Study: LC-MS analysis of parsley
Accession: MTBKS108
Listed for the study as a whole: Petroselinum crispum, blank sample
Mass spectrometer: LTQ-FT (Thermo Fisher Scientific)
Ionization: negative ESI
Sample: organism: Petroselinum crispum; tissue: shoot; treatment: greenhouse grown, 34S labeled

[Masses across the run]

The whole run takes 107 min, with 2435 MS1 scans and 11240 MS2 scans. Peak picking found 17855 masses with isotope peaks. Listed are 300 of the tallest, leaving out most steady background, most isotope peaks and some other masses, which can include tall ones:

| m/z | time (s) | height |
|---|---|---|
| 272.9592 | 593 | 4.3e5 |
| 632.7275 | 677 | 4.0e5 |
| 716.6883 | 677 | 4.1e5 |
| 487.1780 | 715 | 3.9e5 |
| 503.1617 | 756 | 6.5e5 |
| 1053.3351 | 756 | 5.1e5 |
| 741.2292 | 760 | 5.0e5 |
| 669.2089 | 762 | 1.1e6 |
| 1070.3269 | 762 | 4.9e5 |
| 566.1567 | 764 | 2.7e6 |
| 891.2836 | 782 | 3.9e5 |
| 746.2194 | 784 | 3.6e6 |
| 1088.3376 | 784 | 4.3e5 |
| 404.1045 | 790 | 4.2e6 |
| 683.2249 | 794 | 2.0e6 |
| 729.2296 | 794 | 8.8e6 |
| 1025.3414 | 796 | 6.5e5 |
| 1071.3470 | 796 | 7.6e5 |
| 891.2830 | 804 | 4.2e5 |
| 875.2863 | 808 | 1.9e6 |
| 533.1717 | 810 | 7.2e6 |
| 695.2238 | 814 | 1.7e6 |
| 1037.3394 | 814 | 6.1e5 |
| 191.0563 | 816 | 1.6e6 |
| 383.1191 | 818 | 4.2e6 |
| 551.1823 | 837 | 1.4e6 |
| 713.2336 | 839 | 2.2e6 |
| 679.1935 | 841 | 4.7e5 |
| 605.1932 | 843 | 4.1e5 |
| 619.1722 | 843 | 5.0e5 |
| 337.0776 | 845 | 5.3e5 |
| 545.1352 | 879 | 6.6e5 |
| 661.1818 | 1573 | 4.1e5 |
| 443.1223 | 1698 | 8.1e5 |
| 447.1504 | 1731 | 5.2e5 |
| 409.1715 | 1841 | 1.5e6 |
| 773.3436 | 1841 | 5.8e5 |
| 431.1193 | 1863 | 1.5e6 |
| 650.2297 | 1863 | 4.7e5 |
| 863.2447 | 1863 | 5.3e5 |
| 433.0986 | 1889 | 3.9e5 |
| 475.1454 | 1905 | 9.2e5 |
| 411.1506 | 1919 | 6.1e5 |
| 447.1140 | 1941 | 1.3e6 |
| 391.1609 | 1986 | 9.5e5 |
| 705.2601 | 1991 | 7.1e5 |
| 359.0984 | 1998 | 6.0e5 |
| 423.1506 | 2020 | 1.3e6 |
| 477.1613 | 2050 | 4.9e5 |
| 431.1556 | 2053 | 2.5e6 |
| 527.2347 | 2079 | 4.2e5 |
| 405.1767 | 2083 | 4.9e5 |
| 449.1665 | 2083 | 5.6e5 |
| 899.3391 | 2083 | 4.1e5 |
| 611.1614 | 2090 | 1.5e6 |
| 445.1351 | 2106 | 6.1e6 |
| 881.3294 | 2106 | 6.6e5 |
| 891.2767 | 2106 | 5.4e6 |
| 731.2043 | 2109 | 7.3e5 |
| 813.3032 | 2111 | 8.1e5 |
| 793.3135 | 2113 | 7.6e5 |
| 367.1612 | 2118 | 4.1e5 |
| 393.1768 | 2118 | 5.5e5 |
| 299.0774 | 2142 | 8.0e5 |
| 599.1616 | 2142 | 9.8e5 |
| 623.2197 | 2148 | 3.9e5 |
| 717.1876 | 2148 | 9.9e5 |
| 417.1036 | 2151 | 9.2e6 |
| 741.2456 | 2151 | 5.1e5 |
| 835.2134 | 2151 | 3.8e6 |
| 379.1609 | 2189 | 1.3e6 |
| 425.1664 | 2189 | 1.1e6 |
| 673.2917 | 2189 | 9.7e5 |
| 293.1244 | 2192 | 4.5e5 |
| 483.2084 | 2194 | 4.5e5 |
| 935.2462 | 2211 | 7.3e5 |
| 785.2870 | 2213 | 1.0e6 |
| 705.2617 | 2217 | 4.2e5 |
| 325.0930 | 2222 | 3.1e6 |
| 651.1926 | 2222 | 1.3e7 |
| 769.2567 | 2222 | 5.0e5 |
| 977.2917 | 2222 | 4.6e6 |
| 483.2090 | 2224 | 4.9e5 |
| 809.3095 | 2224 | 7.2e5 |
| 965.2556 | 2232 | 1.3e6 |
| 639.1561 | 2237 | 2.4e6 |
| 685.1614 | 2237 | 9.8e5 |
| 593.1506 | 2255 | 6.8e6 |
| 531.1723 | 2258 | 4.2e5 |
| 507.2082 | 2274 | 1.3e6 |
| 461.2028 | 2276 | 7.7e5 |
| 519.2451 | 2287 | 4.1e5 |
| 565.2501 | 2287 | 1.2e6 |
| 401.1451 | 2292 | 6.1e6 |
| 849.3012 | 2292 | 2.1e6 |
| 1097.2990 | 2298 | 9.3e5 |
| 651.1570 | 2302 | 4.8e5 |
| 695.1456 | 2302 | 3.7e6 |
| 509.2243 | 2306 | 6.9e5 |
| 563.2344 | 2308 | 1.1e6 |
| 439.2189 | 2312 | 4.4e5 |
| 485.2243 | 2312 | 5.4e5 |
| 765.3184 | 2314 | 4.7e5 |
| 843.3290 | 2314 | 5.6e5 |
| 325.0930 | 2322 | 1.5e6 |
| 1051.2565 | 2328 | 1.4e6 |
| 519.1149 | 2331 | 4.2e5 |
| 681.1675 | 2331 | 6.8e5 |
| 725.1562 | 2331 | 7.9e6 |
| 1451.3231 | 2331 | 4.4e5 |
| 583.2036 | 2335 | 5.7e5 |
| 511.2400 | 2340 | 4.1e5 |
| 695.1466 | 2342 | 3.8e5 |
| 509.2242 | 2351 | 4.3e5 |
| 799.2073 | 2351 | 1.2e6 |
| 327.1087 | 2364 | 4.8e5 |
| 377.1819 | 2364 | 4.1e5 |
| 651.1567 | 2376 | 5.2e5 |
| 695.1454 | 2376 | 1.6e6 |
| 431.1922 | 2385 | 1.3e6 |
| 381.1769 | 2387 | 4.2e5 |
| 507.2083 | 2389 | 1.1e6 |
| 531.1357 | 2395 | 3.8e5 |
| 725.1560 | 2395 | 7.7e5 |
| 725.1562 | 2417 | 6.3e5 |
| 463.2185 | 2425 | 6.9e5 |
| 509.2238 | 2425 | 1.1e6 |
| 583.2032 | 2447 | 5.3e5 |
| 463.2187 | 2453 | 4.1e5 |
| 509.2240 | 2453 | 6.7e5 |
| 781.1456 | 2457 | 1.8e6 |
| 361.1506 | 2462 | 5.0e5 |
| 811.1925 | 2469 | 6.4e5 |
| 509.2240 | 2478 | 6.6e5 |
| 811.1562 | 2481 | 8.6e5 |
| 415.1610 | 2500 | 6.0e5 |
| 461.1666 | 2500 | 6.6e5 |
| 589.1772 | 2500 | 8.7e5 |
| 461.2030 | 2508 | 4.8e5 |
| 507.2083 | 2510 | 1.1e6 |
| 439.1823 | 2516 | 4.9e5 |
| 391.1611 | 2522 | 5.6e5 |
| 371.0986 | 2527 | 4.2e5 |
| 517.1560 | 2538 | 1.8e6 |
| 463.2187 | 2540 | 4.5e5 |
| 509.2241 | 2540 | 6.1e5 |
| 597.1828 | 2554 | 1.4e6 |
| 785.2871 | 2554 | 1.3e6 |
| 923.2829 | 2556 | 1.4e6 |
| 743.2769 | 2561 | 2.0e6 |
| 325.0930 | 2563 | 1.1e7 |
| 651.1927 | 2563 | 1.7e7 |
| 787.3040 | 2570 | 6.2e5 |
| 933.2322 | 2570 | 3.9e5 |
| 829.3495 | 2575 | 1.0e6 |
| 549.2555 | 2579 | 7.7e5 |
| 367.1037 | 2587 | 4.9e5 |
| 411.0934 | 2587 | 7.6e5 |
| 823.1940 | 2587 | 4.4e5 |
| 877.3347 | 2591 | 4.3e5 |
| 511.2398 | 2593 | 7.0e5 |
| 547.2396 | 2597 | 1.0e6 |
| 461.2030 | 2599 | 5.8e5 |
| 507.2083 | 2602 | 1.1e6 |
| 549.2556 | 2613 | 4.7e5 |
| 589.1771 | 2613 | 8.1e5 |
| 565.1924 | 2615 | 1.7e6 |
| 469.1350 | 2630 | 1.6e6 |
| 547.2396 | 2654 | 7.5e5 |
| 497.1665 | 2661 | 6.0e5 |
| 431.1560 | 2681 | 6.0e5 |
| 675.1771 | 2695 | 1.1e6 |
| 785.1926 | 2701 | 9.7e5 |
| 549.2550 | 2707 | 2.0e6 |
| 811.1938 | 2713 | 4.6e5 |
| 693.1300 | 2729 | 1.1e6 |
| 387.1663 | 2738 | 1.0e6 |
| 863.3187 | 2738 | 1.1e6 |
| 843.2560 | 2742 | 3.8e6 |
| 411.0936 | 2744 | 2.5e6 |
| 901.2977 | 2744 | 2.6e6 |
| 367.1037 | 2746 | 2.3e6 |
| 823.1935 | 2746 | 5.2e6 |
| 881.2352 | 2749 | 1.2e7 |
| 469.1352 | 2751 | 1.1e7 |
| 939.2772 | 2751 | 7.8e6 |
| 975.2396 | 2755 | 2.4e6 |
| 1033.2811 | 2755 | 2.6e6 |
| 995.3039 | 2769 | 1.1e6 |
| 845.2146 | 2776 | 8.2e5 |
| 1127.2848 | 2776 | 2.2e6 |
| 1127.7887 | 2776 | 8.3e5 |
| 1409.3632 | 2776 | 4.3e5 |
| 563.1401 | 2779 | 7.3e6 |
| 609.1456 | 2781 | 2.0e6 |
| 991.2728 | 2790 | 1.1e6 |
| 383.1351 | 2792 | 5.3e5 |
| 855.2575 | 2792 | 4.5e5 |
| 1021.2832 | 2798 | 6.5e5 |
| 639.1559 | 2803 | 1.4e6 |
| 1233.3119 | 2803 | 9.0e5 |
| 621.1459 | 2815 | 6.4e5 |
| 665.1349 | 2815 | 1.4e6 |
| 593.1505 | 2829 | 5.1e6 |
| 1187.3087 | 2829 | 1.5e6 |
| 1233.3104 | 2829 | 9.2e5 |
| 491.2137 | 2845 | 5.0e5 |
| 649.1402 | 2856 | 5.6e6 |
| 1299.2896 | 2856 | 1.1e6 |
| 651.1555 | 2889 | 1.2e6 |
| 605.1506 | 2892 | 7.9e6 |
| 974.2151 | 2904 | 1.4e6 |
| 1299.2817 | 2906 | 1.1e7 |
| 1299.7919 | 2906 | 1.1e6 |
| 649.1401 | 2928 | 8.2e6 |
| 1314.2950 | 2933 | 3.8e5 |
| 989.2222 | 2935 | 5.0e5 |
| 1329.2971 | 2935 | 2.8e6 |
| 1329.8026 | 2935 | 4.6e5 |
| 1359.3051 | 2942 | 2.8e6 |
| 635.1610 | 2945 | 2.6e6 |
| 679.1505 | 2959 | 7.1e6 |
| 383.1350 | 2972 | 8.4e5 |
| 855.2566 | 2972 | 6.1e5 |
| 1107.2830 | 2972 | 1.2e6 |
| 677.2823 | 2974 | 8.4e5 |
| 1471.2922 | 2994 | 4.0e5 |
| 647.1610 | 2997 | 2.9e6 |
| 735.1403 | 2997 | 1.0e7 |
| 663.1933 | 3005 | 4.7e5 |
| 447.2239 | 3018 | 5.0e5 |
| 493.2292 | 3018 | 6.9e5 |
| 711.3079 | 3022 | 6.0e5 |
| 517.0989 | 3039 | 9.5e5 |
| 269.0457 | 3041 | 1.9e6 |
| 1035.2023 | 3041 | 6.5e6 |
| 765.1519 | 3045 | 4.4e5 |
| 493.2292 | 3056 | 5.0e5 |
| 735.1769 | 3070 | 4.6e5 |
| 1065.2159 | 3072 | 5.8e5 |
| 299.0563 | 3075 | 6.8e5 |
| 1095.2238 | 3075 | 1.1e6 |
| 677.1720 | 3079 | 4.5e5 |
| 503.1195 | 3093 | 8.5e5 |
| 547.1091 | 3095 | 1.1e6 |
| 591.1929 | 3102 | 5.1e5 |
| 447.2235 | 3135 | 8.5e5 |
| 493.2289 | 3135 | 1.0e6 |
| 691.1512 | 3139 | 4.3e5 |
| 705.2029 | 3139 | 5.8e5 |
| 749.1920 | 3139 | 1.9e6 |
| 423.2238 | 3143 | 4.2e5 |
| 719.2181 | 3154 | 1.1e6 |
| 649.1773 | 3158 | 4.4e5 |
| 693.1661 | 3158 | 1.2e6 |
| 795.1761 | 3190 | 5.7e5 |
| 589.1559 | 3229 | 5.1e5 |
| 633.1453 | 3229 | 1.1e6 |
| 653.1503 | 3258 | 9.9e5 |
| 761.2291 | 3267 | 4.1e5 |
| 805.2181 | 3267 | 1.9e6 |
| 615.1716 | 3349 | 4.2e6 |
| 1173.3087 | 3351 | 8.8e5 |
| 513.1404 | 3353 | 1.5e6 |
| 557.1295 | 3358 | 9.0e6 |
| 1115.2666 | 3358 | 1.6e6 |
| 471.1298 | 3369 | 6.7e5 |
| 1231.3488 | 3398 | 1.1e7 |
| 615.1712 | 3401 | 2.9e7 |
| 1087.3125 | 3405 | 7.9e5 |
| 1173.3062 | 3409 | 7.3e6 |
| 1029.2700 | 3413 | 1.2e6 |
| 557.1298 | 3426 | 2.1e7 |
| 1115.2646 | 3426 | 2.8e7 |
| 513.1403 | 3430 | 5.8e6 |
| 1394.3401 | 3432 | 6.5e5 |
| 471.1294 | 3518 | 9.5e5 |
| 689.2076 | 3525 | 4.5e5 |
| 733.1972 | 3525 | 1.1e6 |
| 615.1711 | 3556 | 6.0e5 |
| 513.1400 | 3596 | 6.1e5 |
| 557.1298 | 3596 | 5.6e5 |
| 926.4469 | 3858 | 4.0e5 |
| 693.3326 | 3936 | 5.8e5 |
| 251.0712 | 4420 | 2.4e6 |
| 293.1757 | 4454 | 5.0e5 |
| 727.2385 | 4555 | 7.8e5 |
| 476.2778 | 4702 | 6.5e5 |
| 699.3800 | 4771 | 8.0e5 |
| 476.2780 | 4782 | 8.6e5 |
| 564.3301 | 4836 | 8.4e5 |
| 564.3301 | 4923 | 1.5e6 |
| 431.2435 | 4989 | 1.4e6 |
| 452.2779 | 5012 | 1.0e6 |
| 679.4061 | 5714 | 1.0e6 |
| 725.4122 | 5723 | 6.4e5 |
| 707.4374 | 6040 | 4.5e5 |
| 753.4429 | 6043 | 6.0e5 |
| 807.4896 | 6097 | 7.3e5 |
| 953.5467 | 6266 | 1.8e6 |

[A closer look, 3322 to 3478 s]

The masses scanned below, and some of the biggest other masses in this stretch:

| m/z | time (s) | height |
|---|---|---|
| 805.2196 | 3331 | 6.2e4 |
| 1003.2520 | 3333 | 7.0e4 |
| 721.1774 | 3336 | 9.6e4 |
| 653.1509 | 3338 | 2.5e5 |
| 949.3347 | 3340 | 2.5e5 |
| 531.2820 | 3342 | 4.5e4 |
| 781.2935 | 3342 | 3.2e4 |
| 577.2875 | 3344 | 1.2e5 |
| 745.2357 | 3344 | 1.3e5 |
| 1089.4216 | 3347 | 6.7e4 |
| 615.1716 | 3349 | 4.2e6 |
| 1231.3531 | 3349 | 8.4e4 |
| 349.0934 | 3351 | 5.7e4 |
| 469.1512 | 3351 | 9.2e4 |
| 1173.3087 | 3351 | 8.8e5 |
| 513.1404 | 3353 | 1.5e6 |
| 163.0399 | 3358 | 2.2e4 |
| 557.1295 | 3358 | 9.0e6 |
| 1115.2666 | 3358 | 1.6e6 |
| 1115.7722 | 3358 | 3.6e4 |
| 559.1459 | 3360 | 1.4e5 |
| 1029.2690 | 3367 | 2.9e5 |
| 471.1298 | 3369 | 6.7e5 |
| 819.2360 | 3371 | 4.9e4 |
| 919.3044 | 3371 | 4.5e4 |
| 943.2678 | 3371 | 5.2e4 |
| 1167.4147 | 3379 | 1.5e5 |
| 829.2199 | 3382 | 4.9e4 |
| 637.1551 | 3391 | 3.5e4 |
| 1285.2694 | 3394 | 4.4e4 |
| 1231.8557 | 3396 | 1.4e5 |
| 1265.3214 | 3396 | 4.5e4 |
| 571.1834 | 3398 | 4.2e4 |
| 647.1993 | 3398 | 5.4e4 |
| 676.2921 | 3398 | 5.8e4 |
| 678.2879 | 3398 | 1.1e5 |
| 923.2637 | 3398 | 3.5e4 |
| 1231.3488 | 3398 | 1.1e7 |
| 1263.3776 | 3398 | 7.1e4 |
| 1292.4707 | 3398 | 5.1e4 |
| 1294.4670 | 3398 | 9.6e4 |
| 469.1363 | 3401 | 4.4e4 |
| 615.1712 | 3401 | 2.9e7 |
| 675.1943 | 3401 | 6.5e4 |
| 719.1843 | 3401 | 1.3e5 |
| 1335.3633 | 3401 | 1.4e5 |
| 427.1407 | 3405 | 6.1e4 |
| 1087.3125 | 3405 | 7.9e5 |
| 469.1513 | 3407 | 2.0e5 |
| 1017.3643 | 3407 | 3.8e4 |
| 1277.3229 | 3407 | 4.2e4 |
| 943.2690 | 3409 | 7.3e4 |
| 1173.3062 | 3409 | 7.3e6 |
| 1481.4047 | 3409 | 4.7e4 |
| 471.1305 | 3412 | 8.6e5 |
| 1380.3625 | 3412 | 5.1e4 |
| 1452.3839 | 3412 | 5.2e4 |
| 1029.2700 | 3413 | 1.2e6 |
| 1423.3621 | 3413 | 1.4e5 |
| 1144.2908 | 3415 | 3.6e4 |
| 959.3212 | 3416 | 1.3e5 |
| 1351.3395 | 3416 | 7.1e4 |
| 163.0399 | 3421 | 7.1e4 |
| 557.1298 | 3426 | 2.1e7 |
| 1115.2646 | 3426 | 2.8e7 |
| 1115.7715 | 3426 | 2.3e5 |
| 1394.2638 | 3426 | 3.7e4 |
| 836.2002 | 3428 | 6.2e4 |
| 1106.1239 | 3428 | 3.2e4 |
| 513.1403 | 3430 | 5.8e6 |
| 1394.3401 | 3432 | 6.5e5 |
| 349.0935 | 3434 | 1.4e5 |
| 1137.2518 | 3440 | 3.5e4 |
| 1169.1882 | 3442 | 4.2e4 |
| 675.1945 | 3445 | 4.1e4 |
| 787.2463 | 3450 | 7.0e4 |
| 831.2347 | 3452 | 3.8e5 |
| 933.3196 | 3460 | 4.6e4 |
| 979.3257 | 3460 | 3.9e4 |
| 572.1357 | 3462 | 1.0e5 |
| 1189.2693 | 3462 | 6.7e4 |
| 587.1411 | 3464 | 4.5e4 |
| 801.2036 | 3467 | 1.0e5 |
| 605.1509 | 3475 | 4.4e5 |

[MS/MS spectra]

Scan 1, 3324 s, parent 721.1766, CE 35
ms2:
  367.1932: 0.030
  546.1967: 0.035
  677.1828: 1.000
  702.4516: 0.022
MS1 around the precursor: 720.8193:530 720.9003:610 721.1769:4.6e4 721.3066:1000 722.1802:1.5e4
Formula candidates: C29H38O19P- 0.52. If right, neutral C29H39O19P, [M-H]-.

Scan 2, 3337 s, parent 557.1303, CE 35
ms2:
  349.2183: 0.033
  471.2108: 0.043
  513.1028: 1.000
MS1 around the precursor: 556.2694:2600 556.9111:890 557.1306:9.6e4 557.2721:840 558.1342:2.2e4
Formula candidates: C28H29O8S2- 0.23.

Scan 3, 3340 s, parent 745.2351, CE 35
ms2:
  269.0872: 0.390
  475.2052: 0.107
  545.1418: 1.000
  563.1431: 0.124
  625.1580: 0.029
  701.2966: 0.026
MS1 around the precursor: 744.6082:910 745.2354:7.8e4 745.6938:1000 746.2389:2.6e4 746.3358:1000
Best ion formula, uncertain: C36H41O17-. Some main peaks are unassigned, so the spectrum may be mixed.

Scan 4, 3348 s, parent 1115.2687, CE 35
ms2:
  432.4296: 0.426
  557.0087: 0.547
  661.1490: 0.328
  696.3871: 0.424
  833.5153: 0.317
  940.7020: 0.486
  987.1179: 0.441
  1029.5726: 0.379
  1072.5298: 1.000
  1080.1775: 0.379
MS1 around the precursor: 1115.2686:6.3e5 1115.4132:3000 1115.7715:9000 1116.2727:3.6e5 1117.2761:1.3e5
Best ion formula, uncertain: C54H51O26-. This scan alone may not settle the call. Some main peaks are unassigned, so the spectrum may be mixed.

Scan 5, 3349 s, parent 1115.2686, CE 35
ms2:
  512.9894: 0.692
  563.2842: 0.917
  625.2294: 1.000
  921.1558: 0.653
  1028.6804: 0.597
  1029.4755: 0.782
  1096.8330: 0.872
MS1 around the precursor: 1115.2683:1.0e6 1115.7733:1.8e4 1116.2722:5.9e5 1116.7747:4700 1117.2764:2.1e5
Best ion formula, uncertain: C54H51O26-. This scan alone may not settle the call. Some main peaks are unassigned, so the spectrum may be mixed.

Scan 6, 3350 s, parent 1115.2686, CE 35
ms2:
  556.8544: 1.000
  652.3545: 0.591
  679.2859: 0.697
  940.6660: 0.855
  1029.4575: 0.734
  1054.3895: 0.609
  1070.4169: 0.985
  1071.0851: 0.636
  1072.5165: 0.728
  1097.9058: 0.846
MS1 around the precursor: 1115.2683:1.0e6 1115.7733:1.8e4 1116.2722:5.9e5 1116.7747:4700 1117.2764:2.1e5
Best ion formula, uncertain: C54H51O26-. This scan alone may not settle the call. Some main peaks are unassigned, so the spectrum may be mixed.

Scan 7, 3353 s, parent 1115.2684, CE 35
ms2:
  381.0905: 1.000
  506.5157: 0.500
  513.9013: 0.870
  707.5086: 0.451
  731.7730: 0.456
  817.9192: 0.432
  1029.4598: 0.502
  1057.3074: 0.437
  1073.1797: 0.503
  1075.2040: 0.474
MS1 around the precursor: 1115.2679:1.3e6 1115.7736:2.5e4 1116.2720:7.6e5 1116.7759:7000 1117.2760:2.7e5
Best ion formula, uncertain: C54H51O26-. This scan alone may not settle the call. Some main peaks are unassigned, so the spectrum may be mixed.

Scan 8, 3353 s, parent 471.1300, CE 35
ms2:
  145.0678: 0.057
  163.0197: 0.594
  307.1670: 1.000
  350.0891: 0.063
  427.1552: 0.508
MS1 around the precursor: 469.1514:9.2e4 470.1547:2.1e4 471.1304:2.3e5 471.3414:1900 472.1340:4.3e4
The ion is C24H23O10-. This scan alone may not settle the call. Some main peaks are unassigned, so the spectrum may be mixed.

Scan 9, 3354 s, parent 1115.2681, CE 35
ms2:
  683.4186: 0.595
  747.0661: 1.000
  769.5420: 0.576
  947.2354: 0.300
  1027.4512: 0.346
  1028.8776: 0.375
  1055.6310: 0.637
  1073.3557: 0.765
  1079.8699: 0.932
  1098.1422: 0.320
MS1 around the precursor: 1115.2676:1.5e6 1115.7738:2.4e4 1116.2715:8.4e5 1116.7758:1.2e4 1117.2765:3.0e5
Best ion formula, uncertain: C54H51O26-. This scan alone may not settle the call. Some main peaks are unassigned, so the spectrum may be mixed.

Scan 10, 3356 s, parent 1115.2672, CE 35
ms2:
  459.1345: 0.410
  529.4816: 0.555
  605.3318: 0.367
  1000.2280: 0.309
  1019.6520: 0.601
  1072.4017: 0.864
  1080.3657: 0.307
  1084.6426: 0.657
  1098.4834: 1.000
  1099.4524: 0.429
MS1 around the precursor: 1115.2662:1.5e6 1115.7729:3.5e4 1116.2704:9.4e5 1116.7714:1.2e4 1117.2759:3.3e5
Best ion formula, uncertain: C54H51O26-. This scan alone may not settle the call. Some main peaks are unassigned, so the spectrum may be mixed.

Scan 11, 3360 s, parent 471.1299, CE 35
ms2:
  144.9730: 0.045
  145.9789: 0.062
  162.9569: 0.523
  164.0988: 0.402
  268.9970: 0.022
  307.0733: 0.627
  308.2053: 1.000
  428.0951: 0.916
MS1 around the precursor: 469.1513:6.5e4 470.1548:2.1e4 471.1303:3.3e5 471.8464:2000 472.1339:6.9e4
The ion is C24H23O10-. This scan alone may not settle the call. Some main peaks are unassigned, so the spectrum may be mixed.

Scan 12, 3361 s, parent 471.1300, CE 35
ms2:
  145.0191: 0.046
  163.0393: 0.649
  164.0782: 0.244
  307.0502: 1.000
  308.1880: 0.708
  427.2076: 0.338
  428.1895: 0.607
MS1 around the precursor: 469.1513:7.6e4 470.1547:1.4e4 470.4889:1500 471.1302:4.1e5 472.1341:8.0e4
The ion is C24H23O10-. This scan alone may not settle the call. Some main peaks are unassigned, so the spectrum may be mixed.

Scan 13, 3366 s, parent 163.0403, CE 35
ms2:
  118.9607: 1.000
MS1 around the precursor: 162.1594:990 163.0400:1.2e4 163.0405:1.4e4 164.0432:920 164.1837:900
Best ion formula, uncertain: C9H7O3-. This scan alone may not settle the call. Some main peaks are unassigned, so the spectrum may be mixed.

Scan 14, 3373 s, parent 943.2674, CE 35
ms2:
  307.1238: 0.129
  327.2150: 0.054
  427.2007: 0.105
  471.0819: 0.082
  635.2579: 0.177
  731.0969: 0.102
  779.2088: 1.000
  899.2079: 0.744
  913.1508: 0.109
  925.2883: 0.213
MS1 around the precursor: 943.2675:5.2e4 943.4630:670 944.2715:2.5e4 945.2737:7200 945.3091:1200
Best ion formula, uncertain: C48H47O20-. This scan alone may not settle the call.

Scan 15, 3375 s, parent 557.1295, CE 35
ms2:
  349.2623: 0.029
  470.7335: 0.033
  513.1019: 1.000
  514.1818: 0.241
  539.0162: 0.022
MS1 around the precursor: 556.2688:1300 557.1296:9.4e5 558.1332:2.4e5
Formula candidates: C27H25O13- 0.65. If right, neutral C27H26O13, [M-H]-.

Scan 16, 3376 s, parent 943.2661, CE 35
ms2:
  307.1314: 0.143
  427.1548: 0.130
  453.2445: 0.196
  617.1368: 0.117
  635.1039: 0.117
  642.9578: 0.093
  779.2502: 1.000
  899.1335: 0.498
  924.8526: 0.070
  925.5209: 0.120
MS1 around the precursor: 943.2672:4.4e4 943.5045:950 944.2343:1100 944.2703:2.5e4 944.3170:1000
Best ion formula, uncertain: C48H47O20-. Estimated probability 0.57.

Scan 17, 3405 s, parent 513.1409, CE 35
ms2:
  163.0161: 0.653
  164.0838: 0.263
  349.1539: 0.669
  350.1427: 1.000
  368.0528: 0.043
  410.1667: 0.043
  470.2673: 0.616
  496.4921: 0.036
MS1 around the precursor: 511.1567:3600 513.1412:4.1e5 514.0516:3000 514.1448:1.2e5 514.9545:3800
Formula candidates: C18H31N2O11P2- 0.08.

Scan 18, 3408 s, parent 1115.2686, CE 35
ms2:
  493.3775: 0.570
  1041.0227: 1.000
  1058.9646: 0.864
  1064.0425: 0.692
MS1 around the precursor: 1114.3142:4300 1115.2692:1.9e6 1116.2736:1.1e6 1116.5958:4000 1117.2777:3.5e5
Best ion formula, uncertain: C54H51O26-. This scan alone may not settle the call. Some main peaks are unassigned, so the spectrum may be mixed.

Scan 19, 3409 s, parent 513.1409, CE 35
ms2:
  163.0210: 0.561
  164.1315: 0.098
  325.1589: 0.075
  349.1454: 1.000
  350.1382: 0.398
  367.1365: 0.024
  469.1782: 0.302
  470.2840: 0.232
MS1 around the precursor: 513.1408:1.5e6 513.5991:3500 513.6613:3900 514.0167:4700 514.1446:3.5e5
Formula candidates: C28H22FN4O3S- 0.18.

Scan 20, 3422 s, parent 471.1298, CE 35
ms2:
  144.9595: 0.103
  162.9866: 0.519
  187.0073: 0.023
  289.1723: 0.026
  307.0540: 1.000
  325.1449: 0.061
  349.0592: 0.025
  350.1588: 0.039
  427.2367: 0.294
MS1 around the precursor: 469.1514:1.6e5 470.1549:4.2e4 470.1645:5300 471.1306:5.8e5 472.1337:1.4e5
The ion is C24H23O10-. This scan alone may not settle the call. Some main peaks are unassigned, so the spectrum may be mixed.

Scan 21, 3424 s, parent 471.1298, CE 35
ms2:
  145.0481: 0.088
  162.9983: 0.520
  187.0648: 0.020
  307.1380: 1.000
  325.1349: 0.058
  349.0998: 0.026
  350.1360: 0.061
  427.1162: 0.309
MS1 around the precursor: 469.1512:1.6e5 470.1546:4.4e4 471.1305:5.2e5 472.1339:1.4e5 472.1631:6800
The ion is C24H23O10-. This scan alone may not settle the call. Some main peaks are unassigned, so the spectrum may be mixed.

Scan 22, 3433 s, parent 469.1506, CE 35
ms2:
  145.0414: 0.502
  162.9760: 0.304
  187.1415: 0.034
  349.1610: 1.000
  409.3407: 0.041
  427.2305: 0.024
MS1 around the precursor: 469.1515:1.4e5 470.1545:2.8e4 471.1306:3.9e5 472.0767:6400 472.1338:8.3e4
Formula candidates: C17H31N2O9P2- 0.24.

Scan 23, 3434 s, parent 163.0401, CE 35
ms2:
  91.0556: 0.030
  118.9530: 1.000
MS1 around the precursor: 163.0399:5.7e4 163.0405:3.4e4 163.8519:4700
Best ion formula, uncertain: C9H7O3-. This scan alone may not settle the call. Some main peaks are unassigned, so the spectrum may be mixed.

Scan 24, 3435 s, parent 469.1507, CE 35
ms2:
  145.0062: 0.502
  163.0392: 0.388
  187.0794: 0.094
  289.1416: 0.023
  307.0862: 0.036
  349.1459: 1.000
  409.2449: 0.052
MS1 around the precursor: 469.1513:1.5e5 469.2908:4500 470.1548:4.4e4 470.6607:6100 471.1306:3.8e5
Unassigned.

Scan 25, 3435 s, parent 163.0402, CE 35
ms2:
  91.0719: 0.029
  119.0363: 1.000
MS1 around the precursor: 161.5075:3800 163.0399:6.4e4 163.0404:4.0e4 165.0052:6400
Best ion formula, uncertain: C9H7O3-. This scan alone may not settle the call. Some main peaks are unassigned, so the spectrum may be mixed.

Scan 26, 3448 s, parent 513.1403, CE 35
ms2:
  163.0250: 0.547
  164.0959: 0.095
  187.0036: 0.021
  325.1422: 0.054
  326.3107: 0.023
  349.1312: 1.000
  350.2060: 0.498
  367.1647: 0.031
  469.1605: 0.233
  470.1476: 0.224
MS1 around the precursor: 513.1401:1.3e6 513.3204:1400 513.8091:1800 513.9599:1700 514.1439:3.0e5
Formula candidates: C18H31N2O11P2- 0.23.

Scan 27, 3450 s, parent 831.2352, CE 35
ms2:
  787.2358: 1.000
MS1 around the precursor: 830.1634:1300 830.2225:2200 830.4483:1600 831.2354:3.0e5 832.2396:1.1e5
Best ion formula, uncertain: C39H43O20-. This scan alone may not settle the call.

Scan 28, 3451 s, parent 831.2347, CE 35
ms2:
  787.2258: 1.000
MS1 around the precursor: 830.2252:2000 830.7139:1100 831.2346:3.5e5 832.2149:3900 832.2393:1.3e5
Best ion formula, uncertain: C39H43O20-. This scan alone may not settle the call. Some main peaks are unassigned, so the spectrum may be mixed.

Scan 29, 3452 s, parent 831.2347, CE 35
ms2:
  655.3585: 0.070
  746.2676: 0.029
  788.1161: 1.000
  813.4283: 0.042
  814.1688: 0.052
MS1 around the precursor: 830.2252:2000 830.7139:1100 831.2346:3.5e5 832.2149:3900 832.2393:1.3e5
Best ion formula, uncertain: C39H43O20-. This scan alone may not settle the call. Some main peaks are unassigned, so the spectrum may be mixed.

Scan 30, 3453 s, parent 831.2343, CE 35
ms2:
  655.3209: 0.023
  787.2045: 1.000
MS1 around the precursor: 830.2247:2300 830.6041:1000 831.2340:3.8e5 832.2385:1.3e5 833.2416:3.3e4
Best ion formula, uncertain: C39H43O20-. This scan alone may not settle the call.

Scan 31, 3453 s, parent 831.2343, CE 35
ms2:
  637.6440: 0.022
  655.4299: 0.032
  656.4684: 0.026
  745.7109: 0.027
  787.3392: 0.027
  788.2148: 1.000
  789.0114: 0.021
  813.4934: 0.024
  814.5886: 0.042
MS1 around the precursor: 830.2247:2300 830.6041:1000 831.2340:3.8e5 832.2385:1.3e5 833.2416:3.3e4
Best ion formula, uncertain: C39H43O20-. This scan alone may not settle the call. Estimated probability 0.71.

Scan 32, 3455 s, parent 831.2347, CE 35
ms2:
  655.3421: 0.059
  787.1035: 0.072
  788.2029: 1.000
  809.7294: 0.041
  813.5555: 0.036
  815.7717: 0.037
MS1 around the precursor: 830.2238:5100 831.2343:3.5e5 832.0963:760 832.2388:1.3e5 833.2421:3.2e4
Best ion formula, uncertain: C39H43O20-. This scan alone may not settle the call. Some main peaks are unassigned, so the spectrum may be mixed.

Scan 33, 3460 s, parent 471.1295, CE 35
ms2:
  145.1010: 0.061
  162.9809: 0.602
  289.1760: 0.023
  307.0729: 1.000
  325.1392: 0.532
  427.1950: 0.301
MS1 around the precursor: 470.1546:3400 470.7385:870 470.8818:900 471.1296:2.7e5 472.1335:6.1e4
Formula candidates: C16H29N2O10P2- 0.78. If right, neutral C16H30N2O10P2, [M-H]-.

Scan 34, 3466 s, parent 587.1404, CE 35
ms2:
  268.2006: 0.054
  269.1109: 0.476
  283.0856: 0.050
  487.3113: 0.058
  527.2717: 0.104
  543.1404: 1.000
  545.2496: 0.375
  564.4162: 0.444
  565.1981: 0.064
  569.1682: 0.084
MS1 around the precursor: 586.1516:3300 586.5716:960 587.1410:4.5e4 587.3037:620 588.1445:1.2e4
Best ion formula, uncertain: C28H27O14-. This ion alone may not settle the call. Some main peaks are unassigned, so the spectrum may be mixed.

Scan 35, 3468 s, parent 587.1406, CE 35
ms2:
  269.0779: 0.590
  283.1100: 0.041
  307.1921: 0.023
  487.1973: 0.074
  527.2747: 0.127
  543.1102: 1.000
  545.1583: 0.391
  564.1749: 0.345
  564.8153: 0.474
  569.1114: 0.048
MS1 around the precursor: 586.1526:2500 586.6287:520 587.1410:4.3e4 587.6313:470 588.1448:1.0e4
Best ion formula, uncertain: C28H27O14-. This ion alone may not settle the call. Some main peaks are unassigned, so the spectrum may be mixed.

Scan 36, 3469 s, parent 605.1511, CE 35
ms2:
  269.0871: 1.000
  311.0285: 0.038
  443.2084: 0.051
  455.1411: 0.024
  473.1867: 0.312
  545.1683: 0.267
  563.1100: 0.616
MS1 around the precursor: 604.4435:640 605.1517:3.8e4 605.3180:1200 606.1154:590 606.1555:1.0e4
Best ion formula, uncertain: C28H29O15-. This scan alone may not settle the call. Estimated probability 0.70.

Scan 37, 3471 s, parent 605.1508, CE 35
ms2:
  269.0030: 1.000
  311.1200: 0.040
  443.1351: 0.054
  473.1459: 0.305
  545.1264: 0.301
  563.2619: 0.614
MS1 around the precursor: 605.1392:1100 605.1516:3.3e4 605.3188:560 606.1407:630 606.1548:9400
The ion is C28H29O15-. This scan alone may not settle the call. Some main peaks are unassigned, so the spectrum may be mixed.

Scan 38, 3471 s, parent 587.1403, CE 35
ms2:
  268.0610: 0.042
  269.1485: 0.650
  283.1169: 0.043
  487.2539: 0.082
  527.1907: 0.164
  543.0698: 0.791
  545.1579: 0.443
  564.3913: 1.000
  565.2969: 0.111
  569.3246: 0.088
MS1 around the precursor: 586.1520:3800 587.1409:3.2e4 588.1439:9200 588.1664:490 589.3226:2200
The ion is C28H27O14-. This ion alone may not settle the call. Some main peaks are unassigned, so the spectrum may be mixed.

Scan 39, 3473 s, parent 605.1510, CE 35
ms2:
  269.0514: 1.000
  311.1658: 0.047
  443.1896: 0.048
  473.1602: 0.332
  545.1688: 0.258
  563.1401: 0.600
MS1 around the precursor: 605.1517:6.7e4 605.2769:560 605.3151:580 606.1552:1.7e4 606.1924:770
Ion C28H29O15-, likely [M-H]- of C28H30O15; structure open. Estimated probability 0.93.
Chance of each structure for C28H30O15 [M-H]-: 6''-Acetylapiin, CC(=O)OCC1OC(Oc2cc(O)c3c(=O)cc(-c4ccc(O)cc4)oc3c2)C(OC2OCC(O)(CO)C2O)C(O)C1O (7%); CC(=O)OC1C(Oc2cc(O)c3c(=O)cc(-c4ccc(O)cc4)oc3c2)OC(COC2OCC(O)(CO)C2O)C(O)C1O (5%); other (88%)

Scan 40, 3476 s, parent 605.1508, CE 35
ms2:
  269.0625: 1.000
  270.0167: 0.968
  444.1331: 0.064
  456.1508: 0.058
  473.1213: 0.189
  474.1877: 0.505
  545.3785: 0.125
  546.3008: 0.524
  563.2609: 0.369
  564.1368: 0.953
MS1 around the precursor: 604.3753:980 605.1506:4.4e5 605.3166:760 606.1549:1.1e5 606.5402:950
Best ion formula, uncertain: C28H29O15-. This scan alone may not settle the call. Some main peaks are unassigned, so the spectrum may be mixed.

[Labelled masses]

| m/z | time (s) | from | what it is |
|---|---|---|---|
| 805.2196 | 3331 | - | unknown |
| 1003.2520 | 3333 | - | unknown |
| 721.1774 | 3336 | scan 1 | unknown |
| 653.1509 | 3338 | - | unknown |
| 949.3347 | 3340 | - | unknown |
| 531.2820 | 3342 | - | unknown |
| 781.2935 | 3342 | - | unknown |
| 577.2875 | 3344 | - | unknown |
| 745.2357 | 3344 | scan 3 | tentatively C36H41O17- (the spectrum may be mixed) |
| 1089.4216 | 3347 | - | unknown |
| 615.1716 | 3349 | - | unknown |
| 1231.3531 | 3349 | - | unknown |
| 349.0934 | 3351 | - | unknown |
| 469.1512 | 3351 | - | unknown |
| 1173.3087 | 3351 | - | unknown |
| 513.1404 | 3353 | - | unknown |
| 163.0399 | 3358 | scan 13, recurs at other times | tentatively C9H7O3- (the spectrum may be mixed) (perhaps background, or a peak's tail) |
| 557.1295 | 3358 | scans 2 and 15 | unknown |
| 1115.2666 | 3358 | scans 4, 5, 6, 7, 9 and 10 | tentatively C54H51O26- (the spectrum may be mixed) |
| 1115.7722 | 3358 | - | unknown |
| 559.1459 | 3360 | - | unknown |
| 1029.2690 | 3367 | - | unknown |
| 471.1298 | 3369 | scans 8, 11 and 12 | probably C24H23O10- (the spectrum may be mixed) |
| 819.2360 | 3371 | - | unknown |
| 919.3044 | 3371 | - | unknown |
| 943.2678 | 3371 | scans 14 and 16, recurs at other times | tentatively C48H47O20- (perhaps background, or a peak's tail) |
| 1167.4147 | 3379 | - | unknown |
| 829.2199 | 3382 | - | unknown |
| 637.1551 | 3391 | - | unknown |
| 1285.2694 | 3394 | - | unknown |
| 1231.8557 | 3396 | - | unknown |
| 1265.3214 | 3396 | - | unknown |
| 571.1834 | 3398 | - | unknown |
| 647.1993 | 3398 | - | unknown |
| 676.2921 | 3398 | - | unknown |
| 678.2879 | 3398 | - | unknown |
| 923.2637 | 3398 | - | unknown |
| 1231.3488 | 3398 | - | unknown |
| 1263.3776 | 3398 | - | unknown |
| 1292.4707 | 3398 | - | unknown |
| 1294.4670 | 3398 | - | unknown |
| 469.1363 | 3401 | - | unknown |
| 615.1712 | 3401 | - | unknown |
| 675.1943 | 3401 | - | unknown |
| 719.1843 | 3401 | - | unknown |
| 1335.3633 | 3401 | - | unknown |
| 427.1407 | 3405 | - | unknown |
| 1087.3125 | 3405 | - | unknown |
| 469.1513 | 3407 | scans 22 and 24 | unknown |
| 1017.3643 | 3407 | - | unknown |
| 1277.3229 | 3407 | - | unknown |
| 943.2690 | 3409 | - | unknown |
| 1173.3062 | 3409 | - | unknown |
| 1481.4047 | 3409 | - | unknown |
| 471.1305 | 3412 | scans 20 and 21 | probably C24H23O10- (the spectrum may be mixed) |
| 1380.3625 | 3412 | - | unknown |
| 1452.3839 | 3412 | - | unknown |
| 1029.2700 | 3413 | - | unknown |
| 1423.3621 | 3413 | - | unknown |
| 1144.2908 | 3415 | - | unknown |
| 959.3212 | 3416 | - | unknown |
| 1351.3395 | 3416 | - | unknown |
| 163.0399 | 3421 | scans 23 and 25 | tentatively C9H7O3- (the spectrum may be mixed) |
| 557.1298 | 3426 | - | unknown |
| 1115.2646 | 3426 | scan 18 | tentatively C54H51O26- (the spectrum may be mixed) |
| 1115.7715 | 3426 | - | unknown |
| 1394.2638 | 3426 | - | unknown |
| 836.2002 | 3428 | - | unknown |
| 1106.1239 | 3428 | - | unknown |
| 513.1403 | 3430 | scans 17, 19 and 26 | unknown |
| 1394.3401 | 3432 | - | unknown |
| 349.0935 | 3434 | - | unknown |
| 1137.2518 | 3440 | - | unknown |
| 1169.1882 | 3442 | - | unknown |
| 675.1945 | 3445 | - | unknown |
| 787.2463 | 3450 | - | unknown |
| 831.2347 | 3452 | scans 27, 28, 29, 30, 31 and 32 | tentatively C39H43O20- |
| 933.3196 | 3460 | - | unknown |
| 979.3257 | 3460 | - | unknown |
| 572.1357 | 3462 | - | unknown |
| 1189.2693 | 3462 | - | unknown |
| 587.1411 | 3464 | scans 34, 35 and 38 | tentatively C28H27O14- (the spectrum may be mixed) |
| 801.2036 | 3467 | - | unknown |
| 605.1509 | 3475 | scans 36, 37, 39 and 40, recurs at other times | probably C28H30O15 [M-H]- (perhaps background, or a peak's tail) |